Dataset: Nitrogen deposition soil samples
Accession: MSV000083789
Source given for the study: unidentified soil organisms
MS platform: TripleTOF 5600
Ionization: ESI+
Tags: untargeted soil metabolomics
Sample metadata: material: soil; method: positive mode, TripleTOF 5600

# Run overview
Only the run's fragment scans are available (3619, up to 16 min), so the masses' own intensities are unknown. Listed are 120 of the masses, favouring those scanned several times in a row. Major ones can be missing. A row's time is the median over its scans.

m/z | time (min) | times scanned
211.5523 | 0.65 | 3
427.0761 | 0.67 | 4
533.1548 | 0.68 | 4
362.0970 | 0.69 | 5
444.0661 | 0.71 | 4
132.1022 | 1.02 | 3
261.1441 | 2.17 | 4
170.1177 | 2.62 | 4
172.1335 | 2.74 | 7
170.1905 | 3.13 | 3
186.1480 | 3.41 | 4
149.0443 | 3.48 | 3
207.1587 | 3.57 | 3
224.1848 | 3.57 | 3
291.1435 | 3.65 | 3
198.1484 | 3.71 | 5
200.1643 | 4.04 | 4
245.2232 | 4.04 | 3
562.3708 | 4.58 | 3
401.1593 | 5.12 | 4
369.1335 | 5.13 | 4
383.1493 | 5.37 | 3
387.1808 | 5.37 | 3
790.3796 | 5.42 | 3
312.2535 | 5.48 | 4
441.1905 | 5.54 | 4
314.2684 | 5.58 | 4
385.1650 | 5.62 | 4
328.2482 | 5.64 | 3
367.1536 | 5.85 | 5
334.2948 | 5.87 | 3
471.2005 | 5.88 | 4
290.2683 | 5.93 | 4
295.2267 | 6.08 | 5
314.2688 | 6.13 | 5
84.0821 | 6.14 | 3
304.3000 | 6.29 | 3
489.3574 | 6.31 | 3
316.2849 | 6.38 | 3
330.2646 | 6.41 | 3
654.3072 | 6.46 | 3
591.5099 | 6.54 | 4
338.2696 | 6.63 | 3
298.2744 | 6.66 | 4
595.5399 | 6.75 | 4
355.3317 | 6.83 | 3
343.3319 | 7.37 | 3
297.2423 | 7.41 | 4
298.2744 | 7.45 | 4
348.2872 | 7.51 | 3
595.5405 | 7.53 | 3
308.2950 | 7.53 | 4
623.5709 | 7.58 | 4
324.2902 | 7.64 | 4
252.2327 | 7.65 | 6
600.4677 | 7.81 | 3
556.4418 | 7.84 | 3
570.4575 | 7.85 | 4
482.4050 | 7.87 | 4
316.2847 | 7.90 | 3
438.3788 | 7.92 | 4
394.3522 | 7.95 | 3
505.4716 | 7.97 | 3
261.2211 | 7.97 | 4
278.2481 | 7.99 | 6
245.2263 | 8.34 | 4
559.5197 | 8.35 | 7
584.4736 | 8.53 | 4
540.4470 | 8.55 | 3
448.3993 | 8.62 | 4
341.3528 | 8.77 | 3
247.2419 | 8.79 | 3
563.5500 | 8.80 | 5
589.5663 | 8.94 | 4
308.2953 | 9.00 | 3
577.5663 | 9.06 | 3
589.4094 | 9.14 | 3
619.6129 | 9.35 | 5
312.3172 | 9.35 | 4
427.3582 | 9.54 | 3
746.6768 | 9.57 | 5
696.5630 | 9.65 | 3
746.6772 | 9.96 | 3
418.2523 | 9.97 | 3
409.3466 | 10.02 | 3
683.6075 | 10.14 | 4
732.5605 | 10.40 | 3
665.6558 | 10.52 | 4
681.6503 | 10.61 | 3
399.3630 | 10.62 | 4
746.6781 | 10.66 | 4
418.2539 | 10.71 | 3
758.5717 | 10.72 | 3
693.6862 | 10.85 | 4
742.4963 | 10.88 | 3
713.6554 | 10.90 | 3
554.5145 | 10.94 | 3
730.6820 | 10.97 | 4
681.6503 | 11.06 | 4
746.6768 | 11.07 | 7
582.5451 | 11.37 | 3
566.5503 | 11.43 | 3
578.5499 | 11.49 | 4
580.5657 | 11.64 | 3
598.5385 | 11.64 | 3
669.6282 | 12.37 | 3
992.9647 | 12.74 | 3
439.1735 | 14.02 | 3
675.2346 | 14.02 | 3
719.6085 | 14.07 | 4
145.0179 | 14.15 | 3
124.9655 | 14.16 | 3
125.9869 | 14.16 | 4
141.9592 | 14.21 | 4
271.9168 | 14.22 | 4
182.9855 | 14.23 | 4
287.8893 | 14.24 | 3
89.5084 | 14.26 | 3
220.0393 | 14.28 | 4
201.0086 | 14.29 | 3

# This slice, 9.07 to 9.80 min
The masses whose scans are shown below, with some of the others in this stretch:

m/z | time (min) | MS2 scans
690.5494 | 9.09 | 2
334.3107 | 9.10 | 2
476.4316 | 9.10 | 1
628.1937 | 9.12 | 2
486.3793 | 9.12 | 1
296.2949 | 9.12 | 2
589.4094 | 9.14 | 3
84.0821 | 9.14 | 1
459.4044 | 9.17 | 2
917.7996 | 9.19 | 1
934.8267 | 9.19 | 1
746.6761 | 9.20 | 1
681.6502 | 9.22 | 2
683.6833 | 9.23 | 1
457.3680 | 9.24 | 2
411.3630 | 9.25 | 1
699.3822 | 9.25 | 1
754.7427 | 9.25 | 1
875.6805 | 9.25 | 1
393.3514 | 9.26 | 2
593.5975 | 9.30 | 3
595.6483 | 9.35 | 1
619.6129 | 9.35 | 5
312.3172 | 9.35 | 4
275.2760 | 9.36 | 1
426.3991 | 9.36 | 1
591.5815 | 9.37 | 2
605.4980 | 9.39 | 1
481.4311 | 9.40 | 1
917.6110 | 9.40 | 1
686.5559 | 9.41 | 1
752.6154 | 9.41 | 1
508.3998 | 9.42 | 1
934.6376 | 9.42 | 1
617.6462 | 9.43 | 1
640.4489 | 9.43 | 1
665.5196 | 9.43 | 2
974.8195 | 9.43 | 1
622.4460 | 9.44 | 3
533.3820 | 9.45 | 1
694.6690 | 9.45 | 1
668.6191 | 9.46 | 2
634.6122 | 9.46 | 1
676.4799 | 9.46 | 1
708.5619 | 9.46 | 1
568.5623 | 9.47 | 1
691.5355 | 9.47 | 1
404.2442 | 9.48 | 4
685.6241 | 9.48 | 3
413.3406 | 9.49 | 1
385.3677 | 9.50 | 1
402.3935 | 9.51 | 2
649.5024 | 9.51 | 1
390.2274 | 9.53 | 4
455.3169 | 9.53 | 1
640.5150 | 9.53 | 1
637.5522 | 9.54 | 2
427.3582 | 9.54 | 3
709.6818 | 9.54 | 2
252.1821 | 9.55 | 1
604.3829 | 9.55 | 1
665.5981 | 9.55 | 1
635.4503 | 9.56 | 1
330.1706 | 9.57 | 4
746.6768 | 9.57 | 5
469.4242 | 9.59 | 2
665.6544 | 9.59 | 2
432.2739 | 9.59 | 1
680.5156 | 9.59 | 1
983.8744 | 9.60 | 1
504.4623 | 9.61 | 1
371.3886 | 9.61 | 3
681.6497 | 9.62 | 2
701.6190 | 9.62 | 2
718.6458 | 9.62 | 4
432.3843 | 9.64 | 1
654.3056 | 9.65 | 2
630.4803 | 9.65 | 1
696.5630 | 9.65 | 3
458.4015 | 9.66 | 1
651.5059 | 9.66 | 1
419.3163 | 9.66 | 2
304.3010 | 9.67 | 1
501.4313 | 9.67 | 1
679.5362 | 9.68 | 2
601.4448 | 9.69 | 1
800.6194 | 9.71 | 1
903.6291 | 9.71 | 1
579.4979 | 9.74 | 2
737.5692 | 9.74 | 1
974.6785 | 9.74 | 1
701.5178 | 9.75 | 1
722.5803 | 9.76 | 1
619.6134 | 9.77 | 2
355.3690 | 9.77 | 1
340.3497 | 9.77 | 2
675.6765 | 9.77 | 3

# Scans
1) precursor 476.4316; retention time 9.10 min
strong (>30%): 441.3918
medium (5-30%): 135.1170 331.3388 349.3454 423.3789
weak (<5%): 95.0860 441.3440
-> Probably MG 24:0;O, C27H54O5, as [M+NH4]+.
Fragment ions:
m/z 135.1170 C10H15+
m/z 349.3454 C24H45O+
m/z 441.3918 C27H53O4+ (loss of H2O + NH3)

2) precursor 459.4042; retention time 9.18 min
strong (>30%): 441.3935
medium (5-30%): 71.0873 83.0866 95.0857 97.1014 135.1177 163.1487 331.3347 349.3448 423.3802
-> Appears at about the same time as scan 1, and the two masses fit one molecule, C27H54O5, as [M+NH4]+ there and [M+H]+ here. The ion is then C27H55O5+.
Fragment ions:
m/z 83.0866 C6H11+
m/z 95.0857 C7H11+
m/z 97.1014 C7H13+
m/z 135.1177 C10H15+
m/z 163.1487 C12H19+
m/z 331.3347 C24H43+
m/z 349.3448 C24H45O+
m/z 441.3935 C27H53O4+ (loss of H2O)

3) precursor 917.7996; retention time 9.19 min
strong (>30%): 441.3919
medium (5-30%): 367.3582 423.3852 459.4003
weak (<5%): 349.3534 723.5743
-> Best ion formula, uncertain: C54H109O10+. Another ion of the same compound would help confirm this.
Fragment ions:
m/z 367.3582 C24H47O2+
m/z 423.3852 C27H51O3+
m/z 441.3919 C27H53O4+
m/z 459.4003 C34H51+

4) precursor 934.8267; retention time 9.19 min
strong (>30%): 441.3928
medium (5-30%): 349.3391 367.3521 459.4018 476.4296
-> Tentatively the lipid MG 24:0;O (C27H54O5, [2M+NH4]+). Another ion of the same compound would help confirm this.
Fragment ions:
m/z 441.3928 C27H53O4+
m/z 459.4018 C34H51+
m/z 476.4296 C27H58NO5+

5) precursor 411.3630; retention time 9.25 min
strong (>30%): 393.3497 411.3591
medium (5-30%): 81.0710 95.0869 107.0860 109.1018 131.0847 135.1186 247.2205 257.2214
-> Fragments with one fitting formula: 109.1018 C8H13+, 107.0860 C8H11+, 81.0710 C6H9+. No formula scored well. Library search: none.

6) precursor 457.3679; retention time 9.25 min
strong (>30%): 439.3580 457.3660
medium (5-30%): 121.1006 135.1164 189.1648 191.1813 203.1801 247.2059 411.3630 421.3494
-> Composition C30H49O3+; not identified further.
Fragment ions:
m/z 121.1006 C9H13+
m/z 135.1164 C10H15+
m/z 189.1648 C14H21+
m/z 203.1801 C15H23+
m/z 247.2059 C17H27O+
m/z 411.3630 C29H47O+ (loss of CH2O2)
m/z 421.3494 C30H45O+ (loss of 2 H2O)
m/z 439.3580 C30H47O2+ (loss of H2O)
m/z 457.3660 precursor

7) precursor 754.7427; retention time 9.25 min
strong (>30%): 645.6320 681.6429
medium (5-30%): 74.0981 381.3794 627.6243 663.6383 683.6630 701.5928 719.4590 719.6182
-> Tentative formulas, best first: C51H96NO2+, score 0.21. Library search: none.

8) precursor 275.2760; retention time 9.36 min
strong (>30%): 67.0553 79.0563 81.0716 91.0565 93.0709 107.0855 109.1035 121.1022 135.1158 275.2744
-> Fragments with one fitting formula: 121.1022 C9H13+, 93.0709 C7H9+, 67.0553 C5H7+. No formula scored well. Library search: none.

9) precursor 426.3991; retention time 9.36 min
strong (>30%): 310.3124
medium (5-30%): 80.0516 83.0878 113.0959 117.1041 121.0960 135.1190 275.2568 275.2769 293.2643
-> No formula scored well. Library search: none.

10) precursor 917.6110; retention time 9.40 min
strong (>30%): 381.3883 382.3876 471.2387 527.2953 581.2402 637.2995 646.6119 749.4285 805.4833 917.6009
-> No formula scored well. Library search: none.

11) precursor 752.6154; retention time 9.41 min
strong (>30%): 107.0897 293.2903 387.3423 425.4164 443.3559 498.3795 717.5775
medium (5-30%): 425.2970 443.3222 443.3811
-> Neutral losses: H2O + NH3 to 717.5775. No formula scored well. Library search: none.

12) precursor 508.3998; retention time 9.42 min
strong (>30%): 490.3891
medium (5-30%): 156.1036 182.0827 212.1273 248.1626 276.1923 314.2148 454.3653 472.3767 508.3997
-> C30H54NO5+; most likely C30H53NO5 as [M+H]+. No structure assigned.
Fragment ions:
m/z 212.1273 C11H18NO3+
m/z 472.3767 C30H50NO3+ (loss of 2 H2O)
m/z 490.3891 C30H52NO4+ (loss of H2O)
m/z 508.3997 precursor

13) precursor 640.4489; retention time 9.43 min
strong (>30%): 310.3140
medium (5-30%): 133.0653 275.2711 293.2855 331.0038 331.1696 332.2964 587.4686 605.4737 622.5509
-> No formula scored well. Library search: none.

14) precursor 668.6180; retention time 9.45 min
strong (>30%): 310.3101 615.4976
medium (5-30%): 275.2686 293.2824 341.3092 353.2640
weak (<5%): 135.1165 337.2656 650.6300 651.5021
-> Composition C41H82NO5+; not identified further.
Fragment ions:
m/z 293.2824 C20H37O+
m/z 310.3101 C20H40NO+
m/z 341.3092 C24H39N+•

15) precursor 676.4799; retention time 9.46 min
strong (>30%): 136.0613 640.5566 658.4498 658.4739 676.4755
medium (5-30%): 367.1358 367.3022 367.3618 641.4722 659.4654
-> Best ion formula, uncertain: C39H66NO8+. Another ion of the same compound would help confirm this.

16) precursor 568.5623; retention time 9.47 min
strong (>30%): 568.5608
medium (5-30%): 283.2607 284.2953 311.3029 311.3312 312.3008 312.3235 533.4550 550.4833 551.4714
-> No formula scored well. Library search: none.

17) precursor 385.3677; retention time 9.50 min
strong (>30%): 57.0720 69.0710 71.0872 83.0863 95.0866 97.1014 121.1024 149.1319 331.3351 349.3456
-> C24H49O3+; most likely C24H48O3 as [M+H]+. No structure assigned.
Fragment ions:
m/z 69.0710 C5H9+
m/z 83.0863 C6H11+
m/z 95.0866 C7H11+
m/z 97.1014 C7H13+
m/z 121.1024 C9H13+
m/z 149.1319 C11H17+
m/z 331.3351 C24H43+ (loss of 3 H2O)
m/z 349.3456 C24H45O+ (loss of 2 H2O)

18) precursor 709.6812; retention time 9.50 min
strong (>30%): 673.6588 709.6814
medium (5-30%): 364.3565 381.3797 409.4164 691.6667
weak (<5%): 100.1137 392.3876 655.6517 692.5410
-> C44H89N2O4+; most likely C44H88N2O4 as [M+H]+. No structure assigned. Class: Fatty Acyls.
Fragment ions:
m/z 364.3565 C24H46NO+
m/z 392.3876 C26H50NO+
m/z 409.4164 C26H53N2O+
m/z 655.6517 C44H83N2O+ (loss of 3 H2O)
m/z 673.6588 C44H85N2O2+ (loss of 2 H2O)
m/z 709.6814 precursor
Ranked candidates for C44H88N2O4 [M+H]+:
CCCCCCC(O)CCCCCCCCCCC(=O)NCCCCCCCCNC(=O)CCCCCCCCCCC(O)CCCCCC (in silico) (13%)
2-hydroxy-N-[4-(2-hydroxyicosanoylamino)butyl]icosanamide, CCCCCCCCCCCCCCCCCCC(O)C(=O)NCCCCNC(=O)C(O)CCCCCCCCCCCCCCCCCC (4%)
CCCCCCCCC(O)CCCCCCCCCCC(=O)NCCCCCCNC(=O)CCCCCCCCCCC(O)CCCCCC (in silico) (3%)
not listed (80%)

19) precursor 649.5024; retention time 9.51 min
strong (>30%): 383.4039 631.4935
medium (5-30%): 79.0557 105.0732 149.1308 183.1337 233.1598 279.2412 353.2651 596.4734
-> Best ion formula, uncertain: C34H69N2O9+.

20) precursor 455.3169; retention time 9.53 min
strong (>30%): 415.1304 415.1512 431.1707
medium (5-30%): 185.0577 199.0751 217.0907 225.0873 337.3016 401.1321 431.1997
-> No formula scored well. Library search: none.

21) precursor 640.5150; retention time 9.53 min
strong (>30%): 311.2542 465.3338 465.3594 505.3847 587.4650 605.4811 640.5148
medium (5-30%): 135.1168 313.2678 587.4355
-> C37H70NO7+; most likely C37H66O7 as [M+NH4]+. No structure assigned. Class: Fatty Acyls.
Fragment ions:
m/z 135.1168 C10H15+
m/z 465.3594 C28H49O5+ (loss of C9H21NO2)
m/z 587.4650 C37H63O5+ (loss of 2 H2O + NH3)
m/z 605.4811 C37H65O6+ (loss of H2O + NH3)
m/z 640.5148 precursor
Ranked candidates for C37H66O7 [M+NH4]+:
Bullatacin, CCCCCCCCCCC(O)C1CCC(C2CCC(C(O)CCCCCCCCCCC(O)CC3=CC(C)OC3=O)O2)O1 (15%)
Bullatacinone, CCCCCCCCCCC(O)C1CCC(C2CCC(C(O)CCCCCCCCCCC3CC(CC(C)=O)C(=O)O3)O2)O1 (9%)
Squamocin, CCCCCCC(O)CCCC(O)C1CCC(C2CCC(C(O)CCCCCCCCCCCCC3=CC(C)OC3=O)O2)O1 (7%)
CCCC(O)CCCCCCC(O)C1CCC(C2CCC(C(O)CCCCCCCCCCCCC3=CC(C)OC3=O)O2)O1 (4%)
Squamostatin-D, CCCCCCCCCCC(O)C1CCC(C(O)CCC(O)C2CCC(CCCCCCCCCC3=CC(C)OC3=O)O2)O1 (3%)
not listed (62%)

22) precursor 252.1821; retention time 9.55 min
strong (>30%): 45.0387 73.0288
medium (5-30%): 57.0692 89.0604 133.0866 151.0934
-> Tentatively 2-[2-(2-butoxyethoxy)ethoxy]ethyl formate, CCCCOCCOCCOCCOC=O (C11H22O5, [M+NH4]+). Class: Carboxylic acids and derivatives.
Fragment ions:
m/z 57.0692 C4H9+ (loss of C7H17NO5)
m/z 73.0288 C3H5O2+
m/z 89.0604 C4H9O2+ (loss of C7H17NO3)
m/z 133.0866 C6H13O3+ (loss of C5H13NO2)
Ranked candidates for C11H22O5 [M+NH4]+:
2-[2-(2-butoxyethoxy)ethoxy]ethyl formate, CCCCOCCOCCOCCOC=O (53%)
not listed (47%)

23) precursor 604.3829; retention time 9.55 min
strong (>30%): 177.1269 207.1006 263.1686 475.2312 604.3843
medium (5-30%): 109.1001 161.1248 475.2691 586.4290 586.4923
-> Composition C34H54NO8+; not identified further.
Fragment ions:
m/z 177.1269 C12H17O+
m/z 207.1006 C12H15O3+
m/z 263.1686 C19H21N+•
m/z 475.2312 C26H35O8+ (loss of C8H19N)
m/z 475.2691 C27H39O7+ (loss of C7H15NO)
m/z 604.3843 precursor

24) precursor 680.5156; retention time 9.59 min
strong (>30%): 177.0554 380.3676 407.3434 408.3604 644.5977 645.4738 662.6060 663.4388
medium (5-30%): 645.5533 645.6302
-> No formula scored well. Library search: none.

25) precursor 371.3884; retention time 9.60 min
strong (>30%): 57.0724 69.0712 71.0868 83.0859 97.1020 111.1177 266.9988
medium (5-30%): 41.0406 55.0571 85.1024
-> Composition C24H51O2+; not identified further. A better scan would help confirm this.

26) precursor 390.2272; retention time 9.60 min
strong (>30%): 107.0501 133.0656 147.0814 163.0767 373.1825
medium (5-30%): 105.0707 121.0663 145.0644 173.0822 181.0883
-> Composition C22H32NO5+; not identified further.
Fragment ions:
m/z 105.0707 C8H9+
m/z 107.0501 C7H7O+
m/z 133.0656 C9H9O+
m/z 145.0644 C10H9O+
m/z 147.0814 C10H11O+
m/z 163.0767 C10H11O2+
m/z 173.0822 C8H13O4+
m/z 181.0883 C13H11N+•

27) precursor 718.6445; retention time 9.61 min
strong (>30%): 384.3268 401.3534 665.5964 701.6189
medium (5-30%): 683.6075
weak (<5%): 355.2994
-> C44H84N3O4+; most likely C44H80N2O4 as [M+NH4]+. No structure assigned.
Fragment ions:
m/z 384.3268 C26H42NO+
m/z 401.3534 C26H45N2O+
m/z 665.5964 C44H77N2O2+ (loss of 2 H2O + NH3)
m/z 683.6075 C44H79N2O3+ (loss of H2O + NH3)
m/z 701.6189 C44H81N2O4+ (loss of NH3)

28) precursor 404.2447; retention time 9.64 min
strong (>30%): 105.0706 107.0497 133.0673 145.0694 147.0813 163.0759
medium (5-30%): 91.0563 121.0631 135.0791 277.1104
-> C23H34NO5+; most likely C23H33NO5 as [M+H]+. No structure assigned.
Fragment ions:
m/z 105.0706 C8H9+
m/z 107.0497 C7H7O+
m/z 147.0813 C10H11O+
m/z 163.0759 C10H11O2+

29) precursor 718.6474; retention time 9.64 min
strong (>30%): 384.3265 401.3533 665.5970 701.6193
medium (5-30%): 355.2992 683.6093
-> C44H84N3O4+; most likely C44H80N2O4 as [M+NH4]+. No structure assigned.
Fragment ions:
m/z 355.2992 C25H39O+
m/z 384.3265 C26H42NO+
m/z 401.3533 C26H45N2O+
m/z 665.5970 C44H77N2O2+ (loss of 2 H2O + NH3)
m/z 683.6093 C44H79N2O3+ (loss of H2O + NH3)
m/z 701.6193 C44H81N2O4+ (loss of NH3)

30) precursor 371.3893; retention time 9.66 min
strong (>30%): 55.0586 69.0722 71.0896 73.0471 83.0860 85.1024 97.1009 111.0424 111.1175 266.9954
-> Composition C24H51O2+; not identified further. A better scan would help confirm this.

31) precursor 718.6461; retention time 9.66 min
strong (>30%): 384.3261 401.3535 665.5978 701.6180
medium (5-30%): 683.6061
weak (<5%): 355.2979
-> C44H84N3O4+; most likely C44H80N2O4 as [M+NH4]+. No structure assigned.
Fragment ions:
m/z 384.3261 C26H42NO+
m/z 401.3535 C26H45N2O+
m/z 665.5978 C44H77N2O2+ (loss of 2 H2O + NH3)
m/z 683.6061 C44H79N2O3+ (loss of H2O + NH3)
m/z 701.6180 C44H81N2O4+ (loss of NH3)

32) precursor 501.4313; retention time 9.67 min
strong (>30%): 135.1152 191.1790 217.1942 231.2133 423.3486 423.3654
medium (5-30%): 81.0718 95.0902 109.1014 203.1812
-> Best ion formula, uncertain: C33H57O3+. Class: Prenol lipids.
Fragment ions:
m/z 109.1014 C8H13+
m/z 191.1790 C14H23+
m/z 217.1942 C16H25+
m/z 423.3654 C30H47O+

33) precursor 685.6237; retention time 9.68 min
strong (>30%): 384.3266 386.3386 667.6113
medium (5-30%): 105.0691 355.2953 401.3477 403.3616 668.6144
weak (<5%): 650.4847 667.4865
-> C44H81N2O3+; most likely C44H80N2O3 as [M+H]+. No structure assigned. A better scan would help confirm this.
Fragment ions:
m/z 105.0691 C8H9+
m/z 355.2953 C20H39N2O3+
m/z 384.3266 C26H42NO+
m/z 667.6113 C44H79N2O2+ (loss of H2O)
Ranked candidates for C44H80N2O3 [M+H]+:
CCCCCCCCCCCCCCCCCC(=O)NCc1cccc(CNC(=O)CCCCCCCCCCC(O)CCCCCC)c1 (15%)
CCCCCCCCCCCCCCCCCC(=O)NCc1cccc(CNC(=O)CCCCCCCCCCCCCCCCCO)c1 (in silico) (10%)
not listed (75%)

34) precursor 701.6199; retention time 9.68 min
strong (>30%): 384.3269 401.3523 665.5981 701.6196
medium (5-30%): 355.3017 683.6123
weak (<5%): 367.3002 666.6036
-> [M+H]+ of C44H80N2O4; a weak lead is CCCCCCC(O)CCCCCCCCCCC(=O)NCc1cccc(CNC(=O)CCCCCCCCCCC(O)CCCCCC)c1 or something close to it. Class: Fatty Acyls.
Fragment ions:
m/z 355.3017 C25H39O+
m/z 384.3269 C26H42NO+
m/z 401.3523 C26H45N2O+
m/z 665.5981 C44H77N2O2+ (loss of 2 H2O)
m/z 683.6123 C44H79N2O3+ (loss of H2O)
m/z 701.6196 precursor

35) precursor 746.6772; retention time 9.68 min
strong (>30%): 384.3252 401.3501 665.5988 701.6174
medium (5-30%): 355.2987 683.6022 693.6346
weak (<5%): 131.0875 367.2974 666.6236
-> Neutral losses: C2H7N to 701.6174. Tentative formulas, best first: C44H93NO5P+, score 0.12. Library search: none.

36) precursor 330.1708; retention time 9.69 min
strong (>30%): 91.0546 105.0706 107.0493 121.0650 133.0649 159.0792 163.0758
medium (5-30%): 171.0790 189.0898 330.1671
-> [M+NH4]+ of C19H20O4; a weak lead is c1cc(OCC2CO2)ccc1Cc1ccc(OCC2CO2)cc1 or something close to it.
Fragment ions:
m/z 91.0546 C7H7+
m/z 105.0706 C8H9+
m/z 107.0493 C7H7O+
m/z 121.0650 C8H9O+
m/z 133.0649 C9H9O+ (loss of C10H15NO3)
m/z 163.0758 C10H11O2+ (loss of C9H13NO2)
m/z 330.1671 precursor
Ranked candidates for C19H20O4 [M+NH4]+:
c1cc(OCC2CO2)ccc1Cc1ccc(OCC2CO2)cc1 (30%)
c1ccc(OCC2CO2)c(Cc2ccccc2OCC2CO2)c1 (12%)
c1ccc(OCC2CO2)c(Cc2ccc(OCC3CO3)cc2)c1 (7%)
not listed (51%)

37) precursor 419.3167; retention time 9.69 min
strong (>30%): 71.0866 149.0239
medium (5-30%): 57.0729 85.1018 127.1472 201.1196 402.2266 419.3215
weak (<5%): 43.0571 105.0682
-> Tentative formulas, best first: C26H43O4+, score 0.66. Top candidate: [M+H]+ of C26H42O4. If C26H43O4+: fragment formulas: 149.0239 C8H5O3+, 85.1018 C6H13+, 71.0866 C5H11+. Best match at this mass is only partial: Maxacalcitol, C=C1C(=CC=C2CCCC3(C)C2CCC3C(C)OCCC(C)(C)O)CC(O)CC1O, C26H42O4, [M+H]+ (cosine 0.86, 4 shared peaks).

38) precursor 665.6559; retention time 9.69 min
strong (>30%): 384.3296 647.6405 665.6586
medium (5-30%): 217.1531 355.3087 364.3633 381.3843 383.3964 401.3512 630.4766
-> Composition C42H85N2O3+; not identified further. A better scan would help confirm this.

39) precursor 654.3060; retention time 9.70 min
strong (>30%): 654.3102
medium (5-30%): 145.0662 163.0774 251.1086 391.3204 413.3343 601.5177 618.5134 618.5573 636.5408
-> Best ion formula, uncertain: C39H44NO8+.

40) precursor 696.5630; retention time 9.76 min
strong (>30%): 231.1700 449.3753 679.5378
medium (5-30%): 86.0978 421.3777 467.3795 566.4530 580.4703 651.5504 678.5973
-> C38H74N5O6+; most likely C38H70N4O6 as [M+NH4]+. No structure assigned.
Fragment ions:
m/z 231.1700 C11H23N2O3+
m/z 449.3753 C27H49N2O3+
m/z 467.3795 C22H51N4O6+
m/z 566.4530 C32H60N3O5+ (loss of C6H14N2O)
m/z 580.4703 C33H62N3O5+ (loss of C5H12N2O)
m/z 679.5378 C38H71N4O6+ (loss of NH3)

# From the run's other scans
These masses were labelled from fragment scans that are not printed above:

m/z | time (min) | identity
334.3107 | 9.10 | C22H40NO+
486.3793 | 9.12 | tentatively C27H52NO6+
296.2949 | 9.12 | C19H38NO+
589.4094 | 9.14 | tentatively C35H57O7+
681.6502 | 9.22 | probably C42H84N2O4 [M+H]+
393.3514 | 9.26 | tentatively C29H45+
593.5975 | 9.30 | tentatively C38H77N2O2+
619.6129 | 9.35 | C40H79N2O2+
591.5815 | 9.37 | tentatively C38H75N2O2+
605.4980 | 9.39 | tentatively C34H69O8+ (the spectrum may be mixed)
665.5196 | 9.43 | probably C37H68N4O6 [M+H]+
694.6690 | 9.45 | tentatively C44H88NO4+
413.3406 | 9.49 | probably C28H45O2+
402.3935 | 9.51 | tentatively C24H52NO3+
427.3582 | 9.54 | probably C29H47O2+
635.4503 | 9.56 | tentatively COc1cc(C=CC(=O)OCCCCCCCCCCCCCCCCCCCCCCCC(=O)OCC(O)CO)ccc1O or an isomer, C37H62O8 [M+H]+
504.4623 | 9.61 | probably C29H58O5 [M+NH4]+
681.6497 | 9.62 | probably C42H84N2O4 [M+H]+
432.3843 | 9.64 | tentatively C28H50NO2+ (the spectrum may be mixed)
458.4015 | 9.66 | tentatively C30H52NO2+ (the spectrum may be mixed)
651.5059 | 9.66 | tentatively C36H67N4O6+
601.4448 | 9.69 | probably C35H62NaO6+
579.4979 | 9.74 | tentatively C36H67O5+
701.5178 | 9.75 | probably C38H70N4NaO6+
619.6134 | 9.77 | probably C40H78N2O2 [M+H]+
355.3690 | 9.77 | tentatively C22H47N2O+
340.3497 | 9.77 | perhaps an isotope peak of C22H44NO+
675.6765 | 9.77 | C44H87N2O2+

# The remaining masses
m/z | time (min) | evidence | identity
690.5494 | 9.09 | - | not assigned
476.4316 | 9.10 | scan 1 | likely MG 24:0;O, C27H54O5 [M+NH4]+
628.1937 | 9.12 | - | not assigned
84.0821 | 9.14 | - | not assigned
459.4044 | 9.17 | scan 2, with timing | probably [M+H]+ of the molecule that gives 476.4316 (likely MG 24:0;O)
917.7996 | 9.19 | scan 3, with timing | probably [2M+H]+ of the molecule that gives 934.8267 (tentatively MG 24:0;O)
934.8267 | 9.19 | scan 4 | tentatively MG 24:0;O, C27H54O5 [2M+NH4]+
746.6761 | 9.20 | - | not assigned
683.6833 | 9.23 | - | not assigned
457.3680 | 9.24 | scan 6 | C30H49O3+
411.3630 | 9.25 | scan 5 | not assigned
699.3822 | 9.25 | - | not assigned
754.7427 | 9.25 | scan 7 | not assigned
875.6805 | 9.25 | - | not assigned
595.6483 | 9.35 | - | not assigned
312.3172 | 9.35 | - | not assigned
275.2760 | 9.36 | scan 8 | not assigned
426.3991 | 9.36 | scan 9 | not assigned
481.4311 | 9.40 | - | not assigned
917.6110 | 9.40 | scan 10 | not assigned
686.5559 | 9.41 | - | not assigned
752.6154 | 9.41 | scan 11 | not assigned
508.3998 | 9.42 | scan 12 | probably C30H53NO5 [M+H]+
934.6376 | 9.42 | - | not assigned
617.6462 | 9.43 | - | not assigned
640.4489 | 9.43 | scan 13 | not assigned
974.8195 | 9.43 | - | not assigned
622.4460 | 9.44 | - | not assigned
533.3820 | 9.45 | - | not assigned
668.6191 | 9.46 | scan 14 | C41H82NO5+
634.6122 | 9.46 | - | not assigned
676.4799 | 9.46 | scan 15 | tentatively C39H66NO8+
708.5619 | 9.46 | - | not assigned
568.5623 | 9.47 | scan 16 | not assigned
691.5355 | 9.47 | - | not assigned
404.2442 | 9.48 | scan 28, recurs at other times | probably C23H33NO5 [M+H]+ (perhaps background, or a peak's tail)
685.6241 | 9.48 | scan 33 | probably C44H80N2O3 [M+H]+
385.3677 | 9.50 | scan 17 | probably C24H48O3 [M+H]+
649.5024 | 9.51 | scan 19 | tentatively C34H69N2O9+
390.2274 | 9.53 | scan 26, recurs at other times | C22H32NO5+ (perhaps background, or a peak's tail)
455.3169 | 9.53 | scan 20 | not assigned
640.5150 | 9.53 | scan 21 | probably C37H66O7 [M+NH4]+
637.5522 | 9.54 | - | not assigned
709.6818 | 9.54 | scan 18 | probably C44H88N2O4 [M+H]+
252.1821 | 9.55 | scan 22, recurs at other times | tentatively 2-[2-(2-butoxyethoxy)ethoxy]ethyl formate, C11H22O5 [M+NH4]+, usually a lab contaminant (perhaps background, or a peak's tail)
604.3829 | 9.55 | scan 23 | C34H54NO8+
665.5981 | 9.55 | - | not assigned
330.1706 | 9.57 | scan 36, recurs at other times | tentatively c1cc(OCC2CO2)ccc1Cc1ccc(OCC2CO2)cc1 or an isomer, C19H20O4 [M+NH4]+, usually a lab contaminant (perhaps background, or a peak's tail)
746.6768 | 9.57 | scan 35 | not assigned
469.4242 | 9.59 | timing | probably [M+H-H2O]+ of the molecule that gives 504.4623 (C29H58O5)
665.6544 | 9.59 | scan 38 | probably C42H85N2O3+
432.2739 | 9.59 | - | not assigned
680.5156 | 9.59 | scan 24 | not assigned
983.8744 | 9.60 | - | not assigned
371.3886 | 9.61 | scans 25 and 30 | probably C24H51O2+
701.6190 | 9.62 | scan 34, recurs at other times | tentatively CCCCCCC(O)CCCCCCCCCCC(=O)NCc1cccc(CNC(=O)CCCCCCCCCCC(O)CCCCCC)c1 or an isomer, C44H80N2O4 [M+H]+, usually a lab contaminant (perhaps background, or a peak's tail)
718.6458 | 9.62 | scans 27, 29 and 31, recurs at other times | probably C44H80N2O4 [M+NH4]+ (perhaps background, or a peak's tail)
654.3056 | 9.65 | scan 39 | tentatively C39H44NO8+
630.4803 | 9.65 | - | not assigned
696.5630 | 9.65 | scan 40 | probably C38H70N4O6 [M+NH4]+
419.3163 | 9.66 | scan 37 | not assigned
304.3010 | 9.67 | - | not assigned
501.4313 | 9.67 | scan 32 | tentatively C33H57O3+
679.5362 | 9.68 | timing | probably [M+H]+ of the molecule that gives 696.5630 (C38H70N4O6)
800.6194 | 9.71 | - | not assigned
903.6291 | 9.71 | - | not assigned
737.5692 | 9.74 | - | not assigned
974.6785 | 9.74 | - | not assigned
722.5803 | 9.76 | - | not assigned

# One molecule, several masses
- At 9.10 min, 2 masses probably come from one molecule, likely MG 24:0;O (C27H54O5): 476.4316 [M+NH4]+ and 459.4044 [M+H]+.
- At 9.19 min, 2 masses probably come from one molecule, tentatively MG 24:0;O (C27H54O5): 934.8267 [2M+NH4]+ and 917.7996 [2M+H]+.
- At 9.61 min, 2 masses probably come from one molecule, C29H58O5: 504.4623 [M+NH4]+ and 469.4242 [M+H-H2O]+.
- At 9.65 min, 2 masses probably come from one molecule, C38H70N4O6: 696.5630 [M+NH4]+ and 679.5362 [M+H]+.